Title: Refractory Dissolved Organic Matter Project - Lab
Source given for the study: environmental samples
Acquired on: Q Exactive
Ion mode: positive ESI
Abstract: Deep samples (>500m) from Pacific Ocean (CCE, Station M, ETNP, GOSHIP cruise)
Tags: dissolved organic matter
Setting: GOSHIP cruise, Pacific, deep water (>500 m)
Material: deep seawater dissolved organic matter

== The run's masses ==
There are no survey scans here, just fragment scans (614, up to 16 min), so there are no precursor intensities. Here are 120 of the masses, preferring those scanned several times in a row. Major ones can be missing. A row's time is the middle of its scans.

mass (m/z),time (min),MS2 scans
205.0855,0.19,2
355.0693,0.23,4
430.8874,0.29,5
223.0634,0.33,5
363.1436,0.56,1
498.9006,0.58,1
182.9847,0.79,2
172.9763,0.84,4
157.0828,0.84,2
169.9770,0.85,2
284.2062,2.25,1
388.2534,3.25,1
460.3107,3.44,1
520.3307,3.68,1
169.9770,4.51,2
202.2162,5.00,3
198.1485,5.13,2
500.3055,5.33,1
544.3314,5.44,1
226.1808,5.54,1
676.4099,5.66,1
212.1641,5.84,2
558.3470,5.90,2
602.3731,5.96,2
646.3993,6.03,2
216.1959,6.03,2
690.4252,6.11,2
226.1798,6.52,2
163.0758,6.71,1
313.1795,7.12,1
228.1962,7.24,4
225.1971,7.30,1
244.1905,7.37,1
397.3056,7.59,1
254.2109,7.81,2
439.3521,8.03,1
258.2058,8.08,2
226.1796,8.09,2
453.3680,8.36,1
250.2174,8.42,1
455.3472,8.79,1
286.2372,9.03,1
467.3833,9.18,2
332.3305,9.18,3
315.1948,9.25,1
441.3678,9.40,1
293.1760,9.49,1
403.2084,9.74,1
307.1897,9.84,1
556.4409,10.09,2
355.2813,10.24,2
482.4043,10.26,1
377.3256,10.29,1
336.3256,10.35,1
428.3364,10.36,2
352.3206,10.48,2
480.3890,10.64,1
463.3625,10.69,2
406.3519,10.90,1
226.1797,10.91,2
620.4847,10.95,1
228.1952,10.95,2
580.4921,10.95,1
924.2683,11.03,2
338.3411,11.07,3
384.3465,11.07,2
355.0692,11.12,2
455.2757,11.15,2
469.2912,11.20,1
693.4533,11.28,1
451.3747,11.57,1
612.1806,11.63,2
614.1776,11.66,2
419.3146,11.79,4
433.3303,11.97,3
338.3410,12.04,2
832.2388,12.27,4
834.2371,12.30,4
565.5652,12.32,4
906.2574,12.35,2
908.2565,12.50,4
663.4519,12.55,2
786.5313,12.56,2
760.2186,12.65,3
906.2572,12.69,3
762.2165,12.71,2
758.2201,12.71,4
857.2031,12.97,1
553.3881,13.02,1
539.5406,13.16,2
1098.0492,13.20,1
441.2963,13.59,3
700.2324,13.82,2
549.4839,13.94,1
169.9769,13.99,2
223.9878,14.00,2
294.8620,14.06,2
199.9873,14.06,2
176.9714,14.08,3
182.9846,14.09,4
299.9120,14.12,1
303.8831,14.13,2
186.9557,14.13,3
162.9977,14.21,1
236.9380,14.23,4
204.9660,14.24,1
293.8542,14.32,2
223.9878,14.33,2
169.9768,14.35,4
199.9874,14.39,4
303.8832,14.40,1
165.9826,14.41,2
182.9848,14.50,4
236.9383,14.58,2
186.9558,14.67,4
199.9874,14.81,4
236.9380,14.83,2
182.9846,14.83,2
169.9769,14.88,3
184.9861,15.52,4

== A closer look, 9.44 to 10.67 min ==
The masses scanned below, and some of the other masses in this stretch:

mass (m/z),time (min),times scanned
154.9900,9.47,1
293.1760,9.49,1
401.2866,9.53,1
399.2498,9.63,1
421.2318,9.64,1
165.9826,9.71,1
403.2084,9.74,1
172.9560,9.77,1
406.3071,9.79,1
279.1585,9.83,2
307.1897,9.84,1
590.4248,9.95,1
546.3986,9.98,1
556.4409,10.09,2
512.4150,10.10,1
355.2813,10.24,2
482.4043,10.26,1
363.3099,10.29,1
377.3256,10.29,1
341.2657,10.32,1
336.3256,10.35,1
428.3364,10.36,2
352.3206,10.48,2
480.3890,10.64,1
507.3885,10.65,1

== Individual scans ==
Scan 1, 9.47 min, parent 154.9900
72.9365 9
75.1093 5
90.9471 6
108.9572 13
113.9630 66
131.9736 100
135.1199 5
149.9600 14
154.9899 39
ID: Likely inorganic or metal-containing ion. Confidence 0.80.

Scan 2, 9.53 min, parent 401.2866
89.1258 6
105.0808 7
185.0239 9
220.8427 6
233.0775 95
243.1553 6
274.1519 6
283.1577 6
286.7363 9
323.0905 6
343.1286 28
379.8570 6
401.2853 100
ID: Ion formula C20H42NaO6+; adduct and structure open. This ion alone may not settle the call.

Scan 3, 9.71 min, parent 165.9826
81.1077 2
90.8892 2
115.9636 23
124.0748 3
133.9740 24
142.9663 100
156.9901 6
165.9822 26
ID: Likely inorganic or metal-containing ion. Confidence 0.80.

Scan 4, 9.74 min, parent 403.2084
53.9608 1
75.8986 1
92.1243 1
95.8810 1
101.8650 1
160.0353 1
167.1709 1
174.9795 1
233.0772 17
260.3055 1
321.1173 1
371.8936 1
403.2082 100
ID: Tentative composition C21H32NaO6+. Confidence 0.83.
Fragment ions:
  233.0772 C11H14NaO4+ loss of C10H18O2
  403.2082 C21H32NaO6+ (precursor)

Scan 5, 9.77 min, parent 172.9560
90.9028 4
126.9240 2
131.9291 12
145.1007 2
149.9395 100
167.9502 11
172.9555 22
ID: Likely inorganic or metal-containing ion. Confidence 0.80.

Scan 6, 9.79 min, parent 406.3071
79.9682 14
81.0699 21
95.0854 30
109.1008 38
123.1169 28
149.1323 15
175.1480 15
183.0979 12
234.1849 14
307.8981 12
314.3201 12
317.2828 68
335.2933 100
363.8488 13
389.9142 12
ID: Formula candidates: C21H45NO4P+, score 0.61; C23H40N3O3+, score 0.08. If C21H45NO4P+: assigned product ions: 175.1480 C13H19+, 149.1323 C11H17+, 123.1169 C9H15+, 109.1008 C8H13+, 95.0854 C7H11+, 81.0699 C6H9+.

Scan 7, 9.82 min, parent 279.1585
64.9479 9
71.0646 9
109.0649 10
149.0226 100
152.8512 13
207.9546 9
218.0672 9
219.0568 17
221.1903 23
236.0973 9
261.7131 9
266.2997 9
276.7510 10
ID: C16H23O4+; most likely C16H22O4 as [M+H]+. No structure assigned. Confidence 0.81. Likely class: Benzene and substituted derivatives.
Fragment ions:
  109.0649 C7H9O+ loss of C9H14O3
  149.0226 C8H5O3+ loss of C8H18O
Structure candidates for C16H22O4 [M+H]+, most likely first:
  Octyl hydrogen phthalate, CCCCCCCCOC(=O)c1ccccc1C(=O)O 0.13
  Diisobutyl phthalate, CC(C)COC(=O)c1ccccc1C(=O)OCC(C)C 0.04
  Dibutyl phthalate, CCCCOC(=O)c1ccccc1C(=O)OCCCC 0.04
  not listed 0.79

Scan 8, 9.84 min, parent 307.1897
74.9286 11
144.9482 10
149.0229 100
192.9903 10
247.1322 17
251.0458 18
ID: [M+H]+ of C18H26O4; a weak lead is Dipentyl phthalate, CCCCCOC(=O)c1ccccc1C(=O)OCCCCC or something close to it. Confidence 0.52. Likely class: Benzene and substituted derivatives.
Fragment ions:
  149.0229 C8H5O3+ loss of C10H22O
  247.1322 C15H19O3+ loss of C3H8O

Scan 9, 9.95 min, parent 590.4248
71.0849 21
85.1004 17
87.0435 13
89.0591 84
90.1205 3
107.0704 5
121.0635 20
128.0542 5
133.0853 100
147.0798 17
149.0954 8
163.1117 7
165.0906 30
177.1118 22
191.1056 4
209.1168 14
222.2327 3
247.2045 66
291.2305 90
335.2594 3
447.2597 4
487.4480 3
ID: [M+NH4]+ of C31H56O9; a weak lead is CCCCCCCCCc1ccc(OCCOCCOCCOCCOCCOCCOCCOCCO)cc1 or something close to it. Confidence 0.52. Likely class: Phenol ethers.
Fragment ions:
  71.0849 C5H11+
  85.1004 C6H13+
  87.0435 C4H7O2+
  107.0704 C4H11O3+
  121.0635 C8H9O+
  147.0798 C10H11O+
  149.0954 C10H13O+
  163.1117 C11H15O+
  165.0906 C10H13O2+
  209.1168 C12H17O3+
  247.2045 C17H27O+
  291.2305 C19H31O2+
Structure candidates for C31H56O9 [M+NH4]+, most likely first:
  CCCCCCCCCc1ccc(OCCOCCOCCOCCOCCOCCOCCOCCO)cc1 0.30
  CCCCCCC(C)(C)c1ccc(OCCOCCOCCOCCOCCOCCOCCOCCO)cc1 0.20
  not listed 0.50

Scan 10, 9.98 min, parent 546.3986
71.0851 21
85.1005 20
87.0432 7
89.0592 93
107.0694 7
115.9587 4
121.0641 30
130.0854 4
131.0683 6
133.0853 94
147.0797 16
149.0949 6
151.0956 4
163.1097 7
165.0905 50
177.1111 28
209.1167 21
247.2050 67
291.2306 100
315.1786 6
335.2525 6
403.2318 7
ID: [M+NH4]+ of C29H52O8; a weak lead is CCCCCCCCCc1ccc(OCCOCCOCCOCCOCCOCCOCCO)cc1 or something close to it. Confidence 0.52. Likely class: Benzene and substituted derivatives.
Fragment ions:
  71.0851 C5H11+
  85.1005 C6H13+
  87.0432 C4H7O2+
  107.0694 C4H11O3+
  121.0641 C8H9O+
  147.0797 C10H11O+
  149.0949 C10H13O+
  151.0956 C6H15O4+
  165.0905 C10H13O2+
  209.1167 C12H17O3+
  247.2050 C17H27O+
  291.2306 C19H31O2+
  315.1786 C16H27O6+
  403.2318 C20H35O8+ loss of C9H21N
Structure candidates for C29H52O8 [M+NH4]+, most likely first:
  CCCCCCCCCc1ccc(OCCOCCOCCOCCOCCOCCOCCO)cc1 0.22
  CCCCCCC(C)(C)c1ccc(OCCOCCOCCOCCOCCOCCOCCO)cc1 0.18
  not listed 0.60

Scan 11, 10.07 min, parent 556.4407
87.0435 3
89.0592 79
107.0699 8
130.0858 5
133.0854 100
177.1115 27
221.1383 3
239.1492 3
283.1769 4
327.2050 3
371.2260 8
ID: [M+NH4]+ of C28H58O9; probably Octaethylene glycol monododecyl ether, CCCCCCCCCCCCOCCOCCOCCOCCOCCOCCOCCOCCO or a near isomer. Confidence 0.70. Likely class: Organooxygen compounds.
Fragment ions:
  89.0592 C4H9O2+
  107.0699 C4H11O3+
  133.0854 C6H13O3+
  177.1115 C8H17O4+
  371.2260 C16H35O9+ loss of C12H27N

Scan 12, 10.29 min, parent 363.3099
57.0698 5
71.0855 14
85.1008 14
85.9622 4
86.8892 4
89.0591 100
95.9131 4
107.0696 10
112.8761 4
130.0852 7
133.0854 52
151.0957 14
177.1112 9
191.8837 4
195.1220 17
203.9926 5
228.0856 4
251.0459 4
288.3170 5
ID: [M+H]+ of C20H42O5; a weak lead is 3,6,9,12-Tetraoxatetracosan-1-ol, CCCCCCCCCCCCOCCOCCOCCOCCO or something close to it. Confidence 0.64. Likely class: Organooxygen compounds.
Fragment ions:
  57.0698 C4H9+
  71.0855 C5H11+
  85.1008 C6H13+
  107.0696 C4H11O3+
  151.0957 C6H15O4+
  195.1220 C8H19O5+ loss of C12H24

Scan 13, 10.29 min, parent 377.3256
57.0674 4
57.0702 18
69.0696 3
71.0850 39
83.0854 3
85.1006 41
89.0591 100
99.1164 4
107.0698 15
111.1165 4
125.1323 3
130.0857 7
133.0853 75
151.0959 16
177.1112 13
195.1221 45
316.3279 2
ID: [M+H]+ of C21H44O5; a weak lead is 2-[2-[2-(2-tridecoxyethoxy)ethoxy]ethoxy]ethanol, CCCCCCCCCCCCCOCCOCCOCCOCCO or something close to it. Confidence 0.57. Likely class: Organooxygen compounds.
Fragment ions:
  57.0702 C4H9+
  71.0850 C5H11+
  85.1006 C6H13+
  107.0698 C4H11O3+
  111.1165 C8H15+
  151.0959 C6H15O4+
  195.1221 C8H19O5+ loss of C13H26

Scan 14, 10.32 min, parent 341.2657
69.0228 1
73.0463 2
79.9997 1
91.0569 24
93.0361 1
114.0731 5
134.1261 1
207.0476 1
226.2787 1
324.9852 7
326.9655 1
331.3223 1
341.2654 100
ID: Ion formula C18H38NaO4+; adduct and structure open. This ion alone may not settle the call.

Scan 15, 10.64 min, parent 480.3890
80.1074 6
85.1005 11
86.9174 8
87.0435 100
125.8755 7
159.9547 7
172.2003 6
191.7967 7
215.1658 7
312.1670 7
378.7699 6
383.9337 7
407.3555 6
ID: By mass alone: 87.0435 C4H7O2+, 85.1005 C6H13+. Formula candidates: C25H54NO7+, score 0.18.

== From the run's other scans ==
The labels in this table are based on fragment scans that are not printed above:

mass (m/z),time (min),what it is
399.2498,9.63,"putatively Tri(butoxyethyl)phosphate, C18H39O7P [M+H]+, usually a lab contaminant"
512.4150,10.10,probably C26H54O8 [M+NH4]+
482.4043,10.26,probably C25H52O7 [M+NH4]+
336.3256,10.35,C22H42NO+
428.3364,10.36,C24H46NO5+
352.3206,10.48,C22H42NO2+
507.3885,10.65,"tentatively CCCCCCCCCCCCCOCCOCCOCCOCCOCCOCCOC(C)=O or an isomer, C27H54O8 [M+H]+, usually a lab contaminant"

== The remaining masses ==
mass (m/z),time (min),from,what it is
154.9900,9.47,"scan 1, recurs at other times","probably an inorganic or metal-containing ion (perhaps background, or a peak's tail)"
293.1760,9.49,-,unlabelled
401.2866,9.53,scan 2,probably C20H42NaO6+
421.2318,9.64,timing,"probably [M+Na]+ of the molecule that gives 399.2498 (putatively Tri(butoxyethyl)phosphate), usually a lab contaminant"
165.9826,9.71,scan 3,probably an inorganic or metal-containing ion
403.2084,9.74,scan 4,tentatively C21H32NaO6+
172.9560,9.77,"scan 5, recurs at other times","probably an inorganic or metal-containing ion (perhaps background, or a peak's tail)"
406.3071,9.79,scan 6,unlabelled
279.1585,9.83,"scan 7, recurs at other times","probably C16H22O4 [M+H]+ (perhaps background, or a peak's tail)"
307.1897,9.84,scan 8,"tentatively Dipentyl phthalate or an isomer, C18H26O4 [M+H]+, usually a lab contaminant"
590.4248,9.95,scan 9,"tentatively CCCCCCCCCc1ccc(OCCOCCOCCOCCOCCOCCOCCOCCO)cc1 or an isomer, C31H56O9 [M+NH4]+, usually a lab contaminant"
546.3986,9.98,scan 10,"tentatively CCCCCCCCCc1ccc(OCCOCCOCCOCCOCCOCCOCCO)cc1 or an isomer, C29H52O8 [M+NH4]+, usually a lab contaminant"
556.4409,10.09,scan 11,"likely Octaethylene glycol monododecyl ether or an isomer, C28H58O9 [M+NH4]+, usually a lab contaminant"
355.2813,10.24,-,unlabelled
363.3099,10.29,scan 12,"tentatively 3,6,9,12-Tetraoxatetracosan-1-ol or an isomer, C20H42O5 [M+H]+, usually a lab contaminant"
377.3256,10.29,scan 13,"tentatively 2-[2-[2-(2-tridecoxyethoxy)ethoxy]ethoxy]ethanol or an isomer, C21H44O5 [M+H]+, usually a lab contaminant"
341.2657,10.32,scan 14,probably C18H38NaO4+
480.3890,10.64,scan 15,unlabelled

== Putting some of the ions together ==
- At 9.63 min, 2 masses probably come from one molecule, putatively Tri(butoxyethyl)phosphate (C18H39O7P), usually a lab contaminant: 399.2498 [M+H]+ and 421.2318 [M+Na]+.